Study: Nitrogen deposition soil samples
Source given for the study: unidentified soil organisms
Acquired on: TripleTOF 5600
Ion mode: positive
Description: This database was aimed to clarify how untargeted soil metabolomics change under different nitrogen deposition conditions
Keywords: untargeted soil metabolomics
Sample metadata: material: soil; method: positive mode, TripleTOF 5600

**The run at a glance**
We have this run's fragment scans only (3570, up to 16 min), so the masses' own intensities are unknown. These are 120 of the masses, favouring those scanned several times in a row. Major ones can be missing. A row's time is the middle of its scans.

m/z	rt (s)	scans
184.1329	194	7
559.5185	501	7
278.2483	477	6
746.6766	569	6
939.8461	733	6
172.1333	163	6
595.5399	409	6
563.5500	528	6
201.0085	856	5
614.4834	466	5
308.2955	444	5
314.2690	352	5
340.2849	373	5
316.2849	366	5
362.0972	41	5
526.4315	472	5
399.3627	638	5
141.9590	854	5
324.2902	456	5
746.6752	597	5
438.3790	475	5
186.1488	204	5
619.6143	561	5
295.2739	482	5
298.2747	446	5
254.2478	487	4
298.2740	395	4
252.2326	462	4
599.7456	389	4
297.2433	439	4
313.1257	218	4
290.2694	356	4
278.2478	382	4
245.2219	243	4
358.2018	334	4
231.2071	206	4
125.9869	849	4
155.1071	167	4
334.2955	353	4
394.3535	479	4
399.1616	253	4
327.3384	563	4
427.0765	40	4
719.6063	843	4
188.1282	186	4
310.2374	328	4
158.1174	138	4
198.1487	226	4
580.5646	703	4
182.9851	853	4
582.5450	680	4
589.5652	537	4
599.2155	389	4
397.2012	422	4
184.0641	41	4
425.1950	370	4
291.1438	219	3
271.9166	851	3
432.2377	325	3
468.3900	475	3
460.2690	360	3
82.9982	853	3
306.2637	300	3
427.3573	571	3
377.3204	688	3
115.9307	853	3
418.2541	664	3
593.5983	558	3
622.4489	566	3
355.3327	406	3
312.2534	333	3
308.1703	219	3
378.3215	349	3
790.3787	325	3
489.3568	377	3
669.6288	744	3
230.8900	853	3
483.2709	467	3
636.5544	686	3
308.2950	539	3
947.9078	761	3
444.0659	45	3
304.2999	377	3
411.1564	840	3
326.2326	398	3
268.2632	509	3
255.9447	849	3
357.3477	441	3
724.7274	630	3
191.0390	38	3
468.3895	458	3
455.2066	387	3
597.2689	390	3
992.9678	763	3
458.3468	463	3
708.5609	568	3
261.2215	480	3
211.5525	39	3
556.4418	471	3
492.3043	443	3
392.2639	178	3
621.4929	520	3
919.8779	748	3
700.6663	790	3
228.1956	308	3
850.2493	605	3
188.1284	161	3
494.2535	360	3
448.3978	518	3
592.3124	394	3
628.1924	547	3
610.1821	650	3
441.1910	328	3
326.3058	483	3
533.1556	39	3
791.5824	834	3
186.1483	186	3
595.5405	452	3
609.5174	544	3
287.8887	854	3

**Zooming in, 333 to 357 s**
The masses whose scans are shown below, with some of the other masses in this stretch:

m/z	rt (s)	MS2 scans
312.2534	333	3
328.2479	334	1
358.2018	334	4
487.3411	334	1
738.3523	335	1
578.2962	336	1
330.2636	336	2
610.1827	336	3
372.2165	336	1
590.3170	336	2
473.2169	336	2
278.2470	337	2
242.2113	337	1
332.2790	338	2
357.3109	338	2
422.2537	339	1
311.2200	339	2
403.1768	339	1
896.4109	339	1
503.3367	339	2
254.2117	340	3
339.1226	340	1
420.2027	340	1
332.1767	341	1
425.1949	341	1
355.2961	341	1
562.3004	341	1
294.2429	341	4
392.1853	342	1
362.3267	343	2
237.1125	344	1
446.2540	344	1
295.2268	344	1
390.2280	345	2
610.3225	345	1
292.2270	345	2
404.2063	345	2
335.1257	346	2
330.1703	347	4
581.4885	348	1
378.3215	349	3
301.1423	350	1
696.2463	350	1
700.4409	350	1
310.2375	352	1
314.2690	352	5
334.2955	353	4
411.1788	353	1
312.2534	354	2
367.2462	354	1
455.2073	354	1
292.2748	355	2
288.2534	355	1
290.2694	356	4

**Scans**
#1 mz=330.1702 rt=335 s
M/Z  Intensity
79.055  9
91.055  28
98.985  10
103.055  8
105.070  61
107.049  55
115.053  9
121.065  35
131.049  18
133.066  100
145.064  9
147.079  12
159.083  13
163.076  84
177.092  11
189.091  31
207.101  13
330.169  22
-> Level 3: C19H20O4 | [M+NH4]+ | 2,2`-{Methylenebis[(4,1-phenylene)oxymethylene]}bis(oxirane) or isomer | C(Oc1ccc(Cc2ccc(OCC3CO3)cc2)cc1)C1CO1.
Fragment ions: 330.169 C19H24NO4+ (precursor); 189.091 C12H13O2+ (loss of C7H11NO2); 163.076 C10H11O2+ (loss of C9H13NO2); 145.064 C10H9O+ (loss of C9H15NO3); 133.066 C9H9O+ (loss of C10H15NO3); 121.065 C8H9O+; 115.053 C9H7+; 107.049 C7H7O+; 103.055 C8H7+; 91.055 C7H7+; 79.055 C6H7+

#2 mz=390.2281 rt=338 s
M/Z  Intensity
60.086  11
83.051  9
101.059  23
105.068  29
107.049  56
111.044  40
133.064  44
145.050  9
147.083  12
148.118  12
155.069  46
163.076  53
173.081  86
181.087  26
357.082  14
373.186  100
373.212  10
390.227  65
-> Tentative composition C22H32NO5+.
Fragment ions: 390.227 C22H32NO5+ (precursor); 181.087 C10H13O3+; 173.081 C8H13O4+; 163.076 C10H11O2+; 155.069 C8H11O3+; 145.050 C6H9O4+; 133.064 C9H9O+; 111.044 C6H7O2+; 107.049 C7H7O+; 101.059 C5H9O2+

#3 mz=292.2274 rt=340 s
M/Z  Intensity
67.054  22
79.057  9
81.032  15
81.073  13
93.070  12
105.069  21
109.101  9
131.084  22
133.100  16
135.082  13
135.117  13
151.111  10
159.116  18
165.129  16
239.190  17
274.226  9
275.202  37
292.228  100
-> Ion formula C18H30NO2+; adduct and structure open.
Fragment ions: 292.228 C18H30NO2+ (precursor); 275.202 C18H27O2+ (loss of NH3); 159.116 C12H15+ (loss of C6H15NO2); 151.111 C10H15O+ (loss of C8H15NO); 135.117 C10H15+ (loss of C8H15NO2); 133.100 C10H13+ (loss of C8H17NO2); 109.101 C8H13+ (loss of C10H17NO2); 105.069 C8H9+ (loss of C10H21NO2); 93.070 C7H9+ (loss of C11H21NO2); 67.054 C5H7+

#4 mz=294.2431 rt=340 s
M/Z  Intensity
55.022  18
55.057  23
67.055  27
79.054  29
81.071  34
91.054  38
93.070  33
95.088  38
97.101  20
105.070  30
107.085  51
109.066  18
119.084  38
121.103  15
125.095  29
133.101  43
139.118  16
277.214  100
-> Ion formula C18H32NO2+; adduct and structure open.
Fragment ions: 277.214 C18H29O2+ (loss of NH3); 133.101 C10H13+ (loss of C8H19NO2); 107.085 C8H11+ (loss of C10H21NO2); 105.070 C8H9+ (loss of C10H23NO2); 97.101 C7H13+ (loss of C11H19NO2); 93.070 C7H9+; 91.054 C7H7+; 81.071 C6H9+; 79.054 C6H7+; 67.055 C5H7+

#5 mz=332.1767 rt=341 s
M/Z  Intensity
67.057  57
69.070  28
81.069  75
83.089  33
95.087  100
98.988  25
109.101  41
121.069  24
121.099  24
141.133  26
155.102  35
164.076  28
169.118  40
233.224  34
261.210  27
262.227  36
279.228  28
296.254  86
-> Tentative composition C19H24NO4+. The selected precursor is its M+2 isotope peak.

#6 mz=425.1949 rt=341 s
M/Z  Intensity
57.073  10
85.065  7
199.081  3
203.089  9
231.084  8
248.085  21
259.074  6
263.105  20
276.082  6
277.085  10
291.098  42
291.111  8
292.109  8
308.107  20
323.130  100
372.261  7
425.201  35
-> Ion C25H29O6+, likely [M+H]+ of C25H28O6; structure open.
Fragment ions: 425.201 C25H29O6+ (precursor); 323.130 C20H19O4+ (loss of C5H10O2); 277.085 C18H13O3+ (loss of C7H16O3); 263.105 C18H15O2+ (loss of C7H14O4); 85.065 C5H9O+

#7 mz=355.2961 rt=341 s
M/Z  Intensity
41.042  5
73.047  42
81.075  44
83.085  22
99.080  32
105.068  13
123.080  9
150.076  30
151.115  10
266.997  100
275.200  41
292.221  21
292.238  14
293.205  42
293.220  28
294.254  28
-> Ion formula C20H39N2O3+; adduct and structure open. This ion alone may not settle the call. Much of the strong signal is not assigned to this ion.

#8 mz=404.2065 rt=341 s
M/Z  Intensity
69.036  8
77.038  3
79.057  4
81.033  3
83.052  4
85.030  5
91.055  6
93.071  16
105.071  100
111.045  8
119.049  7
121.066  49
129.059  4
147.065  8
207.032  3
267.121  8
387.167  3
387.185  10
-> Ion formula C22H30NO6+; adduct and structure open.
Fragment ions: 267.121 C14H19O5+ (loss of C8H11NO); 147.065 C6H11O4+; 121.066 C8H9O+; 119.049 C8H7O+; 111.045 C6H7O2+; 105.071 C8H9+; 93.071 C7H9+; 91.055 C7H7+

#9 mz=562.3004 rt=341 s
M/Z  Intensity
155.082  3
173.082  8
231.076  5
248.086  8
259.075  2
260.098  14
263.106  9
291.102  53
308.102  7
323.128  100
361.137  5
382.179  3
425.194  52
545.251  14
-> Tentative composition C30H44NO9+. Much of the strong signal is not assigned to this ion.

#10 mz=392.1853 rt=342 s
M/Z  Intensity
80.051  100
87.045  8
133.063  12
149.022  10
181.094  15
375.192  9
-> Fragments with one fitting formula: 87.045 C4H7O2+, 80.051 C5H6N+. No confident formula. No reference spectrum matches.

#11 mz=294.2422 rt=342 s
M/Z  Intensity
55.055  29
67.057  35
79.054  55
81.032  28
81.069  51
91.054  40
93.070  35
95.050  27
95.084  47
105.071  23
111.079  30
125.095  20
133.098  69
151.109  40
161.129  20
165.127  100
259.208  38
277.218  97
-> Tentative composition C18H32NO2+.
Fragment ions: 277.218 C18H29O2+ (loss of NH3); 259.208 C18H27O+ (loss of H2O + NH3); 165.127 C11H17O+ (loss of C7H15NO); 111.079 C7H11O+ (loss of C11H21NO); 105.071 C8H9+ (loss of C10H23NO2); 95.050 C6H7O+ (loss of C12H25NO); 93.070 C7H9+; 91.054 C7H7+; 81.069 C6H9+; 79.054 C6H7+; 55.055 C4H7+

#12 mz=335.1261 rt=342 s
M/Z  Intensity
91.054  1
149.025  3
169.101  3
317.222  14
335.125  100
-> Tentative composition C19H20NaO4+.

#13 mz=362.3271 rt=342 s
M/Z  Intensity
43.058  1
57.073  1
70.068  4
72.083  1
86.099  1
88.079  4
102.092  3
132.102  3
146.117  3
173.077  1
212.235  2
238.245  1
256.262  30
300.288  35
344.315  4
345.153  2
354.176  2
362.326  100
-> Tentatively CCCCCCCCCCCCN(CCOCCO)CCOCCO or a related isomer (C20H43NO4, [M+H]+). Class: Organonitrogen compounds.
Fragment ions: 362.326 C20H44NO4+ (precursor); 344.315 C20H42NO3+ (loss of H2O); 300.288 C18H38NO2+ (loss of C2H6O2); 256.262 C16H34NO+ (loss of C4H10O3); 146.117 C7H16NO2+; 132.102 C6H14NO2+; 102.092 C5H12NO+

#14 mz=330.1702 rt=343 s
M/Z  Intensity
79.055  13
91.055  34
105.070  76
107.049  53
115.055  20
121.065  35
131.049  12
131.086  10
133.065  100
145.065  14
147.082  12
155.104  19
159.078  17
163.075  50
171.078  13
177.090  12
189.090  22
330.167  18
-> Ion formula C19H24NO4+; adduct and structure open. Class: Benzene and substituted derivatives.
Fragment ions: 330.167 C19H24NO4+ (precursor); 189.090 C12H13O2+ (loss of C7H11NO2); 177.090 C11H13O2+ (loss of C8H11NO2); 163.075 C10H11O2+ (loss of C9H13NO2); 147.082 C10H11O+ (loss of C9H13NO3); 145.065 C10H9O+ (loss of C9H15NO3); 133.065 C9H9O+ (loss of C10H15NO3); 131.086 C10H11+ (loss of C9H13NO4); 131.049 C9H7O+ (loss of C10H17NO3); 121.065 C8H9O+; 115.055 C9H7+; 107.049 C7H7O+; 105.070 C8H9+; 91.055 C7H7+; 79.055 C6H7+

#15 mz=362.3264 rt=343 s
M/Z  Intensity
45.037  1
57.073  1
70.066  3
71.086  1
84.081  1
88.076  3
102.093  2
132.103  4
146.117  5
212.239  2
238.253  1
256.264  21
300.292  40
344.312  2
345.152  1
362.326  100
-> Tentatively CCCCCCCCCCCCN(CCOCCO)CCOCCO or a related isomer (C20H43NO4, [M+H]+). Class: Organonitrogen compounds.
Fragment ions: 362.326 C20H44NO4+ (precursor); 300.292 C18H38NO2+ (loss of C2H6O2); 256.264 C16H34NO+ (loss of C4H10O3); 212.239 C14H30N+ (loss of C6H14O4); 146.117 C7H16NO2+; 132.103 C6H14NO2+; 102.093 C5H12NO+; 88.076 C4H10NO+; 70.066 C4H8N+

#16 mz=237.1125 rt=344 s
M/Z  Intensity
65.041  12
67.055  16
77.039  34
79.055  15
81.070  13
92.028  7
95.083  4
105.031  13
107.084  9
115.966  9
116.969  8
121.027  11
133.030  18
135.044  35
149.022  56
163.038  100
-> Ion C13H17O4+, likely [M+H]+ of C13H16O4; structure open. Class: Benzene and substituted derivatives.
Fragment ions: 163.038 C9H7O3+ (loss of C4H10O); 135.044 C8H7O2+ (loss of C5H10O2); 107.084 C8H11+ (loss of C5H6O4); 81.070 C6H9+ (loss of C7H8O4); 79.055 C6H7+ (loss of C7H10O4); 77.039 C6H5+ (loss of C7H12O4); 67.055 C5H7+ (loss of C8H10O4)
Candidates for C13H16O4 [M+H]+, with the chance of each: Butyl methyl phthalate, CCCCOC(=O)c1ccccc1C(=O)OC (34%); other (66%)

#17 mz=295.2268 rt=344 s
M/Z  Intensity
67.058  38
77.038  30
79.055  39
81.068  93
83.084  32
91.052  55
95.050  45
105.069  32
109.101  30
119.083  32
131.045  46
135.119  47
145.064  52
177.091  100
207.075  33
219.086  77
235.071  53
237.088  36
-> Ion formula C18H31O3+; adduct and structure open. Much of the strong signal is not assigned to this ion.

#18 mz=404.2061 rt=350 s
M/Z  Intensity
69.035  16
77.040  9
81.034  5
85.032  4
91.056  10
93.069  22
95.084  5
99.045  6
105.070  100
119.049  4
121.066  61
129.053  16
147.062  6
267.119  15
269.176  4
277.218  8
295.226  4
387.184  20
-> Ion C22H30NO6+, likely [M+NH4]+ of C22H26O6; structure open.
Fragment ions: 387.184 C22H27O6+ (loss of NH3); 121.066 C8H9O+; 105.070 C8H9+; 99.045 C5H7O2+; 93.069 C7H9+; 81.034 C5H5O+
Candidates for C22H26O6 [M+NH4]+, with the chance of each: Cc1ccc(C2OC3COC(c4ccc(C)cc4)OC3C(C(O)CO)O2)cc1 (47%); Cc1ccc(C2OCC(C(O)C(O)C3COC(c4ccc(C)cc4)O3)O2)cc1 (9%); Cc1ccccc1C1OC2COC(c3ccccc3C)OC2C(C(O)CO)O1 (4%); Cc1ccc(C2OCC(C3OC(c4ccc(C)cc4)OC3C(O)CO)O2)cc1 (3%); other (37%)

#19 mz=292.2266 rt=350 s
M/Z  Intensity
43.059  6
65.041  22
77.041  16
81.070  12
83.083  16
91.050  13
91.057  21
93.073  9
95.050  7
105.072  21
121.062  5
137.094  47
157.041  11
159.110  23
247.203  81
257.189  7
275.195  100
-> Ion formula C18H30NO2+; adduct and structure open. Much of the strong signal is not assigned to this ion.

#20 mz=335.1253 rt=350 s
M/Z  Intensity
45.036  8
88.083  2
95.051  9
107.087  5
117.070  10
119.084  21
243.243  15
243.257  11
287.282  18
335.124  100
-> Tentative composition C19H20NaO4+. This ion alone may not settle the call.

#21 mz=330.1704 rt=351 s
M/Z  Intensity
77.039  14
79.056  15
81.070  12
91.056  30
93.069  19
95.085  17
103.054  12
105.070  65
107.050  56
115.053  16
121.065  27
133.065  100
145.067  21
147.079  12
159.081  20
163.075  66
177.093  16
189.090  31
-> Level 3: C19H20O4 | [M+NH4]+ | 2,2`-{Methylenebis[(4,1-phenylene)oxymethylene]}bis(oxirane) or isomer | c1cc(OCC2CO2)ccc1Cc1ccc(OCC2CO2)cc1.
Fragment ions: 189.090 C12H13O2+ (loss of C7H11NO2); 163.075 C10H11O2+ (loss of C9H13NO2); 159.081 C11H11O+ (loss of C8H13NO3); 147.079 C10H11O+ (loss of C9H13NO3); 133.065 C9H9O+ (loss of C10H15NO3); 121.065 C8H9O+; 115.053 C9H7+; 107.050 C7H7O+; 103.054 C8H7+; 93.069 C7H9+; 91.056 C7H7+; 81.070 C6H9+; 77.039 C6H5+

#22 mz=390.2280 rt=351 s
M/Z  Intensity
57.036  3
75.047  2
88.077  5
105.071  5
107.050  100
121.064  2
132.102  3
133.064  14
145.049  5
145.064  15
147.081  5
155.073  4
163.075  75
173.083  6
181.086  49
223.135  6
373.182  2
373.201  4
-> Ion C22H32NO5+, likely [M+NH4]+ of C22H28O5; structure open. Class: Benzene and substituted derivatives.
Fragment ions: 373.201 C22H29O5+ (loss of NH3); 181.086 C10H13O3+; 163.075 C10H11O2+; 147.081 C10H11O+; 145.064 C10H9O+; 145.049 C6H9O4+; 133.064 C9H9O+; 107.050 C7H7O+; 105.071 C8H9+
Candidates for C22H28O5 [M+NH4]+, with the chance of each: CC(C)OCC(O)COc1ccc(Cc2ccc(OCC3CO3)cc2)cc1 (in silico) (16%); other (84%)

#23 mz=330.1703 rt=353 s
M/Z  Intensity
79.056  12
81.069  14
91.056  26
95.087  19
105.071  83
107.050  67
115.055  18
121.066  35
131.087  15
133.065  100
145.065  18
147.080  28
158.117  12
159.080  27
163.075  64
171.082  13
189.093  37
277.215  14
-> Ion formula C19H24NO4+; adduct and structure open. Class: Benzene and substituted derivatives.
Fragment ions: 189.093 C12H13O2+ (loss of C7H11NO2); 171.082 C12H11O+ (loss of C7H13NO3); 163.075 C10H11O2+ (loss of C9H13NO2); 159.080 C11H11O+ (loss of C8H13NO3); 158.117 C8H16NO2+ (loss of C11H8O2); 147.080 C10H11O+ (loss of C9H13NO3); 145.065 C10H9O+ (loss of C9H15NO3); 133.065 C9H9O+ (loss of C10H15NO3); 121.066 C8H9O+; 115.055 C9H7+; 107.050 C7H7O+; 105.071 C8H9+; 95.087 C7H11+; 81.069 C6H9+

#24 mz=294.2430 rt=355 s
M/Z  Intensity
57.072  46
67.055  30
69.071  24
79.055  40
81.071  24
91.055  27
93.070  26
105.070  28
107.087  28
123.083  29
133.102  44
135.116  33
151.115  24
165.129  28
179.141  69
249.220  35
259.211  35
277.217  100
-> Ion formula C18H32NO2+; adduct and structure open. This scan alone may not settle the call.
Fragment ions: 277.217 C18H29O2+ (loss of NH3); 249.220 C17H29O+ (loss of CH3NO); 135.116 C10H15+ (loss of C8H17NO2); 133.102 C10H13+ (loss of C8H19NO2); 107.087 C8H11+ (loss of C10H21NO2); 105.070 C8H9+ (loss of C10H23NO2); 93.070 C7H9+; 91.055 C7H7+; 81.071 C6H9+; 79.055 C6H7+; 69.071 C5H9+; 67.055 C5H7+

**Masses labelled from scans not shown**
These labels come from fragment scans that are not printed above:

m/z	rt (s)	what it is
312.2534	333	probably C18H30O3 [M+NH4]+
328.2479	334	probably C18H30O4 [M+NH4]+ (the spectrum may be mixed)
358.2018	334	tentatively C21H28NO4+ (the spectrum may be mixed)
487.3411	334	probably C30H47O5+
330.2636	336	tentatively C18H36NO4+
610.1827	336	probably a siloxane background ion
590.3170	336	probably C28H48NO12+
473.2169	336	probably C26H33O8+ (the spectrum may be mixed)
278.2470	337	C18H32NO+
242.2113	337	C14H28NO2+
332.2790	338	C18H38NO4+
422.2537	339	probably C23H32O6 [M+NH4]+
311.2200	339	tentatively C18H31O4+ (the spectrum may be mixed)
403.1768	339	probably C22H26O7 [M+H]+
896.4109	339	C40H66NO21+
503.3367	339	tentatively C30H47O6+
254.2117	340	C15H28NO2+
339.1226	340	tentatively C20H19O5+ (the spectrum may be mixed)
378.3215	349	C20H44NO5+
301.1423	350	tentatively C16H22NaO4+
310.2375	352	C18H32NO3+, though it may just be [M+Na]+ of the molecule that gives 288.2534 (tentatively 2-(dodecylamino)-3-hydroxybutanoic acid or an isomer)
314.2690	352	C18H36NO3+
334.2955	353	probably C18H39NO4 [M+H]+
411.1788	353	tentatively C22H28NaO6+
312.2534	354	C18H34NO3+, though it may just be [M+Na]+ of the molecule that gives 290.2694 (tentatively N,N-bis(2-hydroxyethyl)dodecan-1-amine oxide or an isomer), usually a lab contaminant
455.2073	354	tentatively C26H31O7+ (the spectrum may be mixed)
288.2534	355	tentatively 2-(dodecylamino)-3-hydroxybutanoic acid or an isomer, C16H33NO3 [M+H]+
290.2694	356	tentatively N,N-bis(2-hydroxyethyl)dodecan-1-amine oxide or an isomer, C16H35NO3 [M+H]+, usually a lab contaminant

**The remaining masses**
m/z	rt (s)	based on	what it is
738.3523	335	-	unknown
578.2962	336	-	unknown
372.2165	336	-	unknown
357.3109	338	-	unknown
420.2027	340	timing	probably [M+NH4]+ of the molecule that gives 403.1768 (C22H26O7)
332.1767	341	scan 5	perhaps an isotope peak of C19H24NO4+
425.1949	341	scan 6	probably C25H28O6 [M+H]+
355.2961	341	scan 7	probably C20H39N2O3+ (the spectrum may be mixed)
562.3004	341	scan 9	tentatively C30H44NO9+ (the spectrum may be mixed)
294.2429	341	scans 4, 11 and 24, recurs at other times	C18H32NO2+ (perhaps background, or a peak's tail)
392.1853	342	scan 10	unknown
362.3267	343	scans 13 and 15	tentatively CCCCCCCCCCCCN(CCOCCO)CCOCCO or an isomer, C20H43NO4 [M+H]+, usually a lab contaminant
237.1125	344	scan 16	probably C13H16O4 [M+H]+
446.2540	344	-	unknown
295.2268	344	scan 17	probably C18H31O3+ (the spectrum may be mixed)
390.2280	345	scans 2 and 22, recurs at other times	probably C22H28O5 [M+NH4]+ (perhaps background, or a peak's tail)
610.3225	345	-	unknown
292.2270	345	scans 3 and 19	C18H30NO2+
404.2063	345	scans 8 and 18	probably C22H26O6 [M+NH4]+
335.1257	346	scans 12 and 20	tentatively C19H20NaO4+
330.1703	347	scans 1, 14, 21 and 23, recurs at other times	tentatively 2,2`-{Methylenebis[(4,1-phenylene)oxymethylene]}bis(oxirane) or an isomer, C19H20O4 [M+NH4]+, usually a lab contaminant (perhaps background, or a peak's tail)
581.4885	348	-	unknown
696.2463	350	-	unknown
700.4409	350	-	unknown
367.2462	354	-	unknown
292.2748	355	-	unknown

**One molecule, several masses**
- At 339 s, 2 masses probably come from one molecule, C22H26O7: 403.1768 [M+H]+ and 420.2027 [M+NH4]+.